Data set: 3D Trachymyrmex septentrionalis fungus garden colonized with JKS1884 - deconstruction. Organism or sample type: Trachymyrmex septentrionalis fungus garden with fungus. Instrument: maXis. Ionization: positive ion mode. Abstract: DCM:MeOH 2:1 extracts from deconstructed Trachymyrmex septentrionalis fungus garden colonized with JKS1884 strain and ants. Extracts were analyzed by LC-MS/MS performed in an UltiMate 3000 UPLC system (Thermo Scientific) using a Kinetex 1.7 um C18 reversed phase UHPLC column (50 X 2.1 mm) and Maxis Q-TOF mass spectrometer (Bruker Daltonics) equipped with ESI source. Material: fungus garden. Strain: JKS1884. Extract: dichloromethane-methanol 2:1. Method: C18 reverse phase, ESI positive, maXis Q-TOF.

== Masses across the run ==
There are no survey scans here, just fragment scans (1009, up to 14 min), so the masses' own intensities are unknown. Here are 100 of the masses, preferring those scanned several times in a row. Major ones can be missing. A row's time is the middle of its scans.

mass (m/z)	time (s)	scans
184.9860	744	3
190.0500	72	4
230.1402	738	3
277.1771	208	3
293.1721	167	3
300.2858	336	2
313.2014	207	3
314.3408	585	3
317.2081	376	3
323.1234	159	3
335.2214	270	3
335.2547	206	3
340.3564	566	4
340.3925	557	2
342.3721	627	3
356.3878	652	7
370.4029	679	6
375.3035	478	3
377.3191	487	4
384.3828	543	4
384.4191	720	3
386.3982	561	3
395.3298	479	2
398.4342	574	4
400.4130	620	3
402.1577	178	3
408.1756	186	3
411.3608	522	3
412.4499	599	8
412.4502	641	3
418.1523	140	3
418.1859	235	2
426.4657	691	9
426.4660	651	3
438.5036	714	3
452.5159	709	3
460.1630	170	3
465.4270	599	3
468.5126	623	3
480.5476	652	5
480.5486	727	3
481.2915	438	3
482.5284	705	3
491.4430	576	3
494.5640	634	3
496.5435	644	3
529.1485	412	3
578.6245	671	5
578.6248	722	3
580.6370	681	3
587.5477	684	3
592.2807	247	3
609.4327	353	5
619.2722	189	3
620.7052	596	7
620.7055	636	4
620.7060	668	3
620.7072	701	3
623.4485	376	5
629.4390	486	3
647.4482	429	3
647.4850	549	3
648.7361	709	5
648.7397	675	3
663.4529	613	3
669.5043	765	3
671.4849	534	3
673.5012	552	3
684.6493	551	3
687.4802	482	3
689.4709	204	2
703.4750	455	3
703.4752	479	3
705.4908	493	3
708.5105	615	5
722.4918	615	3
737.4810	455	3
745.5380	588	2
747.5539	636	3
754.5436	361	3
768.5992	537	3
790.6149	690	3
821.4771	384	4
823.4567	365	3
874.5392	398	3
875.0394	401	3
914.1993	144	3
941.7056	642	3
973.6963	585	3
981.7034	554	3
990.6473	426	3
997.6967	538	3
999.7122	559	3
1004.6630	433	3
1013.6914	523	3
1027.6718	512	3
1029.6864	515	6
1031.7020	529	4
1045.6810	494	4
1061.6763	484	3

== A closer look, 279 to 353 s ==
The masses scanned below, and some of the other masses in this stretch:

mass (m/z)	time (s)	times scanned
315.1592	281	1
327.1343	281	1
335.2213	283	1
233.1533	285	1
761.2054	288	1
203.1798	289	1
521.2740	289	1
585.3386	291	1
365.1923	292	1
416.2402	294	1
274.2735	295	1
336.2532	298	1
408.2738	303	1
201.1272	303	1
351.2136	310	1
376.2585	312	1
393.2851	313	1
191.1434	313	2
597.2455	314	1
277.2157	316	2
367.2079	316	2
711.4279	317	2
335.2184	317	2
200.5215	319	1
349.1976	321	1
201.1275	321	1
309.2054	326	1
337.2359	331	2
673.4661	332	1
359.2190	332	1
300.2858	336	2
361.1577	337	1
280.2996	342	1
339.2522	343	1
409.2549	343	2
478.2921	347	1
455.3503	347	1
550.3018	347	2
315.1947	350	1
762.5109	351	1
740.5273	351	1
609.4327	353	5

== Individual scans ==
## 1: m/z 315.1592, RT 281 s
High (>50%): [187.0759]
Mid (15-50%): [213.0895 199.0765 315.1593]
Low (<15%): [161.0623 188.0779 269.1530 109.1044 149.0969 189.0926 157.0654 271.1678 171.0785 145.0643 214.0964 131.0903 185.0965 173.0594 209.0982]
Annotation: [M+H]+ of C19H22O4; best candidate, uncertain: CC(=O)c1ccc2c(c1)C(=O)CC1C(C)(C(=O)O)CCCC21C. (p = 0.57). Class: Prenol lipids.
Assigned peaks: 145.0643 C10H9O+ (loss of C9H14O3); 149.0969 C10H13O+ (loss of C9H10O3); 157.0654 C11H9O+ (loss of C8H14O3); 173.0594 C11H9O2+ (loss of C8H14O2); 185.0965 C13H13O+ (loss of C6H10O3); 187.0759 C12H11O2+ (loss of C7H12O2); 199.0765 C13H11O2+ (loss of C6H12O2); 269.1530 C18H21O2+ (loss of CH2O2); 315.1593 precursor
Ranked candidates for C19H22O4 [M+H]+: 0.57 CC(=O)c1ccc2c(c1)C(=O)CC1C(C)(C(=O)O)CCCC21C; 0.43 other

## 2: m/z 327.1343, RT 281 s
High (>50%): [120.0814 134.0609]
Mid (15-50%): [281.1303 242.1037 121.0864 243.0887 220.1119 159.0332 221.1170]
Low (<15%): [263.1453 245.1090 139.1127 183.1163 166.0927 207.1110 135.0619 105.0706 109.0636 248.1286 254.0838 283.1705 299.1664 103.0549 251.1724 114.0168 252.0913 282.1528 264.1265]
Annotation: C18H19N2O4+; most likely C18H18N2O4 as [M+H]+. No structure assigned. A better scan would help confirm this. (p = 0.78).
Assigned peaks: 103.0549 C8H7+; 105.0706 C8H9+; 120.0814 C8H10N+; 134.0609 C8H8NO+ (loss of C10H11NO3); 183.1163 C14H15+ (loss of C4H4N2O4); 220.1119 C16H14N+ (loss of C2H5NO4); 243.0887 C14H13NO3+•; 245.1090 C17H13N2+; 281.1303 C17H17N2O2+ (loss of CH2O2)

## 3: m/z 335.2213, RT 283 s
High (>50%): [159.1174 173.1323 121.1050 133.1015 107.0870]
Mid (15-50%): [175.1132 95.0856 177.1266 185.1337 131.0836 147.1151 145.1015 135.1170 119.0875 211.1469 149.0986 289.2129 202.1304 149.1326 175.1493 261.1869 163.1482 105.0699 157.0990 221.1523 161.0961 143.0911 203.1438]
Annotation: Composition C20H31O4+; not identified further. Another ion of the same compound would help confirm this.

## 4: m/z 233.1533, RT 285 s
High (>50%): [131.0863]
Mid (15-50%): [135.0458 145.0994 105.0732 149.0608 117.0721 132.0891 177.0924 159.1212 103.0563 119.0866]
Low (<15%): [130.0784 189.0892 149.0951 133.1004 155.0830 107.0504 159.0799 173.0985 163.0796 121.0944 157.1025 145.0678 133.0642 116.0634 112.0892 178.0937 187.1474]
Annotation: Ion formula probably C15H21O2+. Another ion of the same compound would help confirm this.

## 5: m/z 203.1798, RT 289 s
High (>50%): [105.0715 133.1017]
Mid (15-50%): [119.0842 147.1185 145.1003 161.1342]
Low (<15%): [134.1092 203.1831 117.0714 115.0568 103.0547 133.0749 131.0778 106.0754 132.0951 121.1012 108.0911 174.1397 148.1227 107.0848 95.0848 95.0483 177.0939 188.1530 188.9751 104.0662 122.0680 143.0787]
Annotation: Composition C15H23+; not identified further. A better scan would help confirm this. Much of the strong signal is not assigned to this ion.

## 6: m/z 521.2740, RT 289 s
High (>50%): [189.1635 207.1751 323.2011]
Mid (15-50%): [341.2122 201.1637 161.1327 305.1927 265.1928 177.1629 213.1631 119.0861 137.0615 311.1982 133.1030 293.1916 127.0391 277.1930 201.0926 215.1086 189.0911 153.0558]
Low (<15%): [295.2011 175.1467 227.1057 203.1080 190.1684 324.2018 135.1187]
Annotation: C28H41O9+; most likely C28H40O9 as [M+H]+. No structure assigned. (p = 0.84).
Assigned peaks: 119.0861 C9H11+; 127.0391 C6H7O3+; 153.0558 C8H9O3+; 161.1327 C12H17+; 189.0911 C12H13O2+; 189.1635 C14H21+; 201.1637 C15H21+; 203.1080 C13H15O2+; 207.1751 C14H23O+; 213.1631 C16H21+; 293.1916 C21H25O+; 323.2011 C22H27O2+ (loss of C6H14O7); 341.2122 C22H29O3+ (loss of C6H12O6)

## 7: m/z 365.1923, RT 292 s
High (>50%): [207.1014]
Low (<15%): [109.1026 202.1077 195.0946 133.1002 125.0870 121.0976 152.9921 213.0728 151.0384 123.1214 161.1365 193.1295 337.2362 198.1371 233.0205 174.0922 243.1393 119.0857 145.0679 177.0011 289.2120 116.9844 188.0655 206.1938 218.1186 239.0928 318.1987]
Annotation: Ion formula probably C18H30NaO6+. A better scan would help confirm this. (p = 0.79).
Assigned peaks: 119.0857 C9H11+; 151.0384 C8H7O3+; 207.1014 C12H15O3+; 213.0728 C8H14NaO5+ (loss of C10H16O); 239.0928 C12H15O5+; 243.1393 C16H19O2+

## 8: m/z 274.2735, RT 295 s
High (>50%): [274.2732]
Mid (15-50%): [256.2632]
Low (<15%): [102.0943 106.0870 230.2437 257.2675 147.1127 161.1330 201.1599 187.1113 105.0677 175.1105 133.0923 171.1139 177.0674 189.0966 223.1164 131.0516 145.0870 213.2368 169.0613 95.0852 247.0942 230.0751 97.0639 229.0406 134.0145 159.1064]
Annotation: Composition C16H36NO2+; not identified further.

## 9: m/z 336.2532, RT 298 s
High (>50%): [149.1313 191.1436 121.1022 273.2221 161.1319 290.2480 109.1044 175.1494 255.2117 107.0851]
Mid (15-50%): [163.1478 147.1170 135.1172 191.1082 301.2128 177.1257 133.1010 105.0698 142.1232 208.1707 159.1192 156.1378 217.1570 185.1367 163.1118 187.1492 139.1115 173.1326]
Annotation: C20H34NO3+; most likely C20H33NO3 as [M+H]+. No structure assigned. (p = 0.74).
Assigned peaks: 105.0698 C8H9+; 107.0851 C8H11+; 121.1022 C9H13+; 133.1010 C10H13+; 135.1172 C10H15+; 139.1115 C9H15O+ (loss of C11H19NO2); 142.1232 C8H16NO+ (loss of C12H18O2); 147.1170 C11H15+ (loss of C9H19NO3); 156.1378 C9H18NO+ (loss of C11H16O2); 161.1319 C12H17+ (loss of C8H17NO3); 163.1118 C11H15O+ (loss of C9H19NO2); 163.1478 C12H19+ (loss of C8H15NO3); 173.1326 C13H17+ (loss of C7H17NO3); 175.1494 C13H19+ (loss of C7H15NO3); 187.1492 C14H19+ (loss of C6H15NO3); 191.1436 C13H19O+ (loss of C7H15NO2); 208.1707 C13H22NO+ (loss of C7H12O2); 255.2117 C19H27+; 273.2221 C19H29O+ (loss of CH5NO2); 290.2480 C19H32NO+ (loss of CH2O2)

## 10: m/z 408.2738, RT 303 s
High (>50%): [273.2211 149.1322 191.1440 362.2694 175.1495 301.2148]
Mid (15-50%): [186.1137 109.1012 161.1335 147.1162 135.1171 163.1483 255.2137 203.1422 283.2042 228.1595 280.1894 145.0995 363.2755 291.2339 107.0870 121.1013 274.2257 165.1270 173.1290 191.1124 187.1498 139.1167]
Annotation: C23H38NO5+; most likely C23H37NO5 as [M+H]+. No structure assigned. (p = 0.95).
Assigned peaks: 109.1012 C8H13+; 121.1013 C9H13+; 135.1171 C10H15+; 147.1162 C11H15+; 149.1322 C11H17+; 161.1335 C12H17+; 163.1483 C12H19+; 165.1270 C11H17O+; 186.1137 C9H16NO3+; 191.1440 C13H19O+; 228.1595 C12H22NO3+ (loss of C11H16O2); 273.2211 C19H29O+ (loss of C4H9NO4); 291.2339 C19H31O2+ (loss of C4H7NO3); 362.2694 C22H36NO3+ (loss of CH2O2)
Ranked candidates for C23H37NO5 [M+H]+: 0.09 C=C1CCC2C(C)(C(=O)O)CCCC2(C)C1CCC(C)CC(=O)NC(C)C(=O)O (in silico); 0.03 C=C1CCC2C(C)(C(=O)NC(C)C(=O)O)CCCC2(C)C1CCC(C)CC(=O)O (in silico); 0.88 other

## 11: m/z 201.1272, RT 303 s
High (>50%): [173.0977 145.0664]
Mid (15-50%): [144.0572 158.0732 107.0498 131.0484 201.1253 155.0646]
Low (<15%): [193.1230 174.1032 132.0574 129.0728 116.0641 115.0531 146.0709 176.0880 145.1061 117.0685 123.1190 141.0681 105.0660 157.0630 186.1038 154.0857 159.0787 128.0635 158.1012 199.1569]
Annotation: Composition C14H17O+; not identified further. Another ion of the same compound would help confirm this.

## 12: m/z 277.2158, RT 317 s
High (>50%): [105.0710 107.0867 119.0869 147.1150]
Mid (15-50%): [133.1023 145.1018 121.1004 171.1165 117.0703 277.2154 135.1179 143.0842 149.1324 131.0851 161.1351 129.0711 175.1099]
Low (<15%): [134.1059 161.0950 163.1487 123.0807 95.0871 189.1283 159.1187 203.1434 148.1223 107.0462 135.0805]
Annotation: Composition C18H29O2+; not identified further. (p = 1.00).
Assigned peaks: 105.0710 C8H9+ (loss of C10H20O2); 107.0867 C8H11+ (loss of C10H18O2); 117.0703 C9H9+ (loss of C9H20O2); 123.0807 C8H11O+ (loss of C10H18O); 129.0711 C10H9+; 131.0851 C10H11+ (loss of C8H18O2); 133.1023 C10H13+ (loss of C8H16O2); 135.0805 C9H11O+ (loss of C9H18O); 135.1179 C10H15+ (loss of C8H14O2); 145.1018 C11H13+ (loss of C7H16O2); 149.1324 C11H17+ (loss of C7H12O2); 163.1487 C12H19+ (loss of C6H10O2); 189.1283 C13H17O+ (loss of C5H12O); 203.1434 C14H19O+ (loss of C4H10O); 277.2154 precursor

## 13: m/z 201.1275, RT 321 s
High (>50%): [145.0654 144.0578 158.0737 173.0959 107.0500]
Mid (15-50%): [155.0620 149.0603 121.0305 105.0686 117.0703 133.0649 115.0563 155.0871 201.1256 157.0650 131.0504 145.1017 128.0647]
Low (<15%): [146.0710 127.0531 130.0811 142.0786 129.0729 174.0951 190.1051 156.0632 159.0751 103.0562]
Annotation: Composition C14H17O+; not identified further. (p = 0.94).
Assigned peaks: 107.0500 C7H7O+ (loss of C7H10); 117.0703 C9H9+ (loss of C5H8O); 133.0649 C9H9O+ (loss of C5H8); 142.0786 C11H10+•; 144.0578 C10H8O+•; 145.0654 C10H9O+ (loss of C4H8); 145.1017 C11H13+ (loss of C3H4O); 157.0650 C11H9O+ (loss of C3H8); 158.0737 C11H10O+•; 173.0959 C12H13O+ (loss of C2H4); 201.1256 precursor

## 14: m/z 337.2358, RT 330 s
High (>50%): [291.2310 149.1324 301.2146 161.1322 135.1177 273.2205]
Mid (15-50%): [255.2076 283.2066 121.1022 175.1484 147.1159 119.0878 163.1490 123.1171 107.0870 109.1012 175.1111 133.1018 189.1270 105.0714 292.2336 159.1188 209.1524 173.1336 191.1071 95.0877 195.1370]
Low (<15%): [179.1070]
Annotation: C20H33O4+; most likely C20H32O4 as [M+H]+. No structure assigned. (p = 0.94).
Assigned peaks: 109.1012 C8H13+; 121.1022 C9H13+; 123.1171 C9H15+; 133.1018 C10H13+; 135.1177 C10H15+; 149.1324 C11H17+ (loss of C9H16O4); 161.1322 C12H17+ (loss of C8H16O4); 163.1490 C12H19+ (loss of C8H14O4); 173.1336 C13H17+ (loss of C7H16O4); 175.1111 C12H15O+ (loss of C8H18O3); 175.1484 C13H19+ (loss of C7H14O4); 179.1070 C11H15O2+ (loss of C9H18O2); 189.1270 C13H17O+ (loss of C7H16O3); 191.1071 C12H15O2+ (loss of C8H18O2); 273.2205 C19H29O+ (loss of CH2O2 + H2O); 283.2066 C20H27O+ (loss of 3 H2O); 291.2310 C19H31O2+ (loss of CH2O2)
Ranked candidates for C20H32O4 [M+H]+: 0.23 Dihydroagathic acid, C=C1CCC2C(C)(C(=O)O)CCCC2(C)C1CCC(C)CC(=O)O; 0.77 other

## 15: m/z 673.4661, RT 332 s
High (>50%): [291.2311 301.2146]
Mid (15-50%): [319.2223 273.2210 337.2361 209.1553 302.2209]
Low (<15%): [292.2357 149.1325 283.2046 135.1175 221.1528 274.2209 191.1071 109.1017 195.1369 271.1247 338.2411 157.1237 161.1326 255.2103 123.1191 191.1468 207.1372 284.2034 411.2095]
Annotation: Elutes with scan 14, and together they fit one molecule, C20H32O4, as [M+H]+ there and [2M+H]+ here. So this ion is probably C40H65O8+.
Assigned peaks: 109.1017 C8H13+; 135.1175 C10H15+; 149.1325 C11H17+; 161.1326 C12H17+; 191.1071 C12H15O2+; 207.1372 C13H19O2+; 221.1528 C14H21O2+; 255.2103 C19H27+; 273.2210 C19H29O+; 283.2046 C20H27O+; 291.2311 C19H31O2+; 337.2361 C20H33O4+

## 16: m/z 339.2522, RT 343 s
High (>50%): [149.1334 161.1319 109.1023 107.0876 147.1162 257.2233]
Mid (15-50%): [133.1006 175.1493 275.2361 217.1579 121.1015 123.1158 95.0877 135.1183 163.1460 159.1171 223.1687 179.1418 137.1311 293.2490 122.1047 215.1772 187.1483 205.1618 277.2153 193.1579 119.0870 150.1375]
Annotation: C20H35O4+; most likely C20H34O4 as [M+H]+. No structure assigned.

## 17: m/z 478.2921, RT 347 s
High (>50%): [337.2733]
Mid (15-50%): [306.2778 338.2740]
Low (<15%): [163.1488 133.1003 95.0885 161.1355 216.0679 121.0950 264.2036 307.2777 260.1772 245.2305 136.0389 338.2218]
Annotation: Level 3: LPE 18:2 | C23H44NO7P | [M+H]+.
Assigned peaks: 136.0389 C7H6NO2+; 163.1488 C12H19+; 337.2733 C21H37O3+ (loss of C2H8NO4P)

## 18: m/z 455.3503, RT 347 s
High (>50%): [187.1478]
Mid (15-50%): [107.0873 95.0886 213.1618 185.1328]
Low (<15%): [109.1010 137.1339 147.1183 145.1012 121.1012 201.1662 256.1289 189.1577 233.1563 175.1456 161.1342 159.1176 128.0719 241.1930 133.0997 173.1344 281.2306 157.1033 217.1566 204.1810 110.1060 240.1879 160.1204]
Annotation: Composition C30H47O3+; not identified further. (p = 1.00).
Assigned peaks: 109.1010 C8H13+; 121.1012 C9H13+; 145.1012 C11H13+; 159.1176 C12H15+; 185.1328 C14H17+; 187.1478 C14H19+

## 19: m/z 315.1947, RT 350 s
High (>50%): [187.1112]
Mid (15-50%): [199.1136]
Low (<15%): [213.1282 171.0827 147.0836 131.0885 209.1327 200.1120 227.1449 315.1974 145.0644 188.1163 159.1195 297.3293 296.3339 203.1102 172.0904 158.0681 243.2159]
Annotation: [M+H]+ of C20H26O3; a weak lead is CC(C)c1ccc2c(c1)C(=O)CC1C(C)(C(=O)O)CCCC21C or something close to it. A better scan would help confirm this. (p = 0.60).
Assigned peaks: 145.0644 C10H9O+ (loss of C10H18O2); 187.1112 C13H15O+ (loss of C7H12O2); 209.1327 C16H17+ (loss of C4H10O3); 213.1282 C15H17O+ (loss of C5H10O2); 315.1974 precursor
Ranked candidates for C20H26O3 [M+H]+: 0.38 CC(C)c1ccc2c(c1)C(=O)CC1C(C)(C(=O)O)CCCC21C; 0.03 CCc1c(C)ccc2c1C(=O)CC1C(C)(C(=O)O)CCCC21C; 0.59 other

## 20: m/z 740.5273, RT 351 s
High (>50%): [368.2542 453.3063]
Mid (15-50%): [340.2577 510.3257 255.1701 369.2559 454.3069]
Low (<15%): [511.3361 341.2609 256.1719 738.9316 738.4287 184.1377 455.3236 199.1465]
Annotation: C37H70N7O8+; most likely C37H69N7O8 as [M+H]+. No structure assigned. (p = 0.91). Class: Polypeptides.
Assigned peaks: 255.1701 C13H23N2O3+; 340.2577 C13H34N5O5+; 368.2542 C19H34N3O4+; 455.3236 C23H43N4O5+; 510.3257 C20H44N7O8+; 511.3361 C27H47N2O7+

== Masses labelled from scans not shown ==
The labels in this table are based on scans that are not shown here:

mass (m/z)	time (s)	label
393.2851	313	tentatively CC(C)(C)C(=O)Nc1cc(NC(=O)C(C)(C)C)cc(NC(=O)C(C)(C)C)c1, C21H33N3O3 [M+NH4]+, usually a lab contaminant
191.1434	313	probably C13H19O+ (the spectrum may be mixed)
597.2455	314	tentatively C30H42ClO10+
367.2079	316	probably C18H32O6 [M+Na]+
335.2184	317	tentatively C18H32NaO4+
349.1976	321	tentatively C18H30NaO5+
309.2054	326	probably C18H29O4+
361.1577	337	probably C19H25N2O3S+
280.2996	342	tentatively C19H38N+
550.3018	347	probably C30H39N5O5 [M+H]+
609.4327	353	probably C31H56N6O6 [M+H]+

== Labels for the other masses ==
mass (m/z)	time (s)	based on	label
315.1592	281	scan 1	tentatively CC(=O)c1ccc2c(c1)C(=O)CC1C(C)(C(=O)O)CCCC21C, C19H22O4 [M+H]+
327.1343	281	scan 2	probably C18H18N2O4 [M+H]+
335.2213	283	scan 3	probably C20H31O4+
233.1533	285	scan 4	tentatively C15H21O2+
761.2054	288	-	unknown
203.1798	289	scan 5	probably C15H23+ (the spectrum may be mixed)
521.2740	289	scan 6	probably C28H40O9 [M+H]+
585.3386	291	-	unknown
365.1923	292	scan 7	tentatively C18H30NaO6+
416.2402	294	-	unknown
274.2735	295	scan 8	probably C16H36NO2+
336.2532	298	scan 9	probably C20H33NO3 [M+H]+
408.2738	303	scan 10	probably C23H37NO5 [M+H]+
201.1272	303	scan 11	probably C14H17O+
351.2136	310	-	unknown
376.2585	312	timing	probably [M+H]+ of the molecule that gives 393.2851 (C21H33N3O3), usually a lab contaminant
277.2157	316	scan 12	C18H29O2+
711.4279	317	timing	probably [2M+Na]+ of the molecule that gives 367.2079 (C18H32O6)
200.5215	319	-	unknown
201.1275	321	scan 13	C14H17O+
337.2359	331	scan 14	probably C20H32O4 [M+H]+
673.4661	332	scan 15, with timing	probably [2M+H]+ of the molecule that gives 337.2359 (C20H32O4)
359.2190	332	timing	probably [M+Na]+ of the molecule that gives 337.2359 (C20H32O4)
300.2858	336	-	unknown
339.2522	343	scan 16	probably C20H34O4 [M+H]+
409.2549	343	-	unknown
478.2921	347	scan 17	LPE 18:2, C23H44NO7P [M+H]+
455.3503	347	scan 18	C30H47O3+
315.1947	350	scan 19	tentatively CC(C)c1ccc2c(c1)C(=O)CC1C(C)(C(=O)O)CCCC21C or an isomer, C20H26O3 [M+H]+
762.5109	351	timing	probably [M+Na]+ of the molecule that gives 740.5273 (C37H69N7O8)
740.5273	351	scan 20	probably C37H69N7O8 [M+H]+

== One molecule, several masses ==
- At 313 s, 2 masses probably come from one molecule, tentatively CC(C)(C)C(=O)Nc1cc(NC(=O)C(C)(C)C)cc(NC(=O)C(C)(C)C)c1 (C21H33N3O3), usually a lab contaminant: 393.2851 [M+NH4]+ and 376.2585 [M+H]+.
- At 316 s, 2 masses probably come from one molecule, C18H32O6: 367.2079 [M+Na]+ and 711.4279 [2M+Na]+.
- At 331 s, 3 masses probably come from one molecule, C20H32O4: 337.2359 [M+H]+, 359.2190 [M+Na]+ and 673.4661 [2M+H]+.
- At 351 s, 2 masses probably come from one molecule, C37H69N7O8: 740.5273 [M+H]+ and 762.5109 [M+Na]+.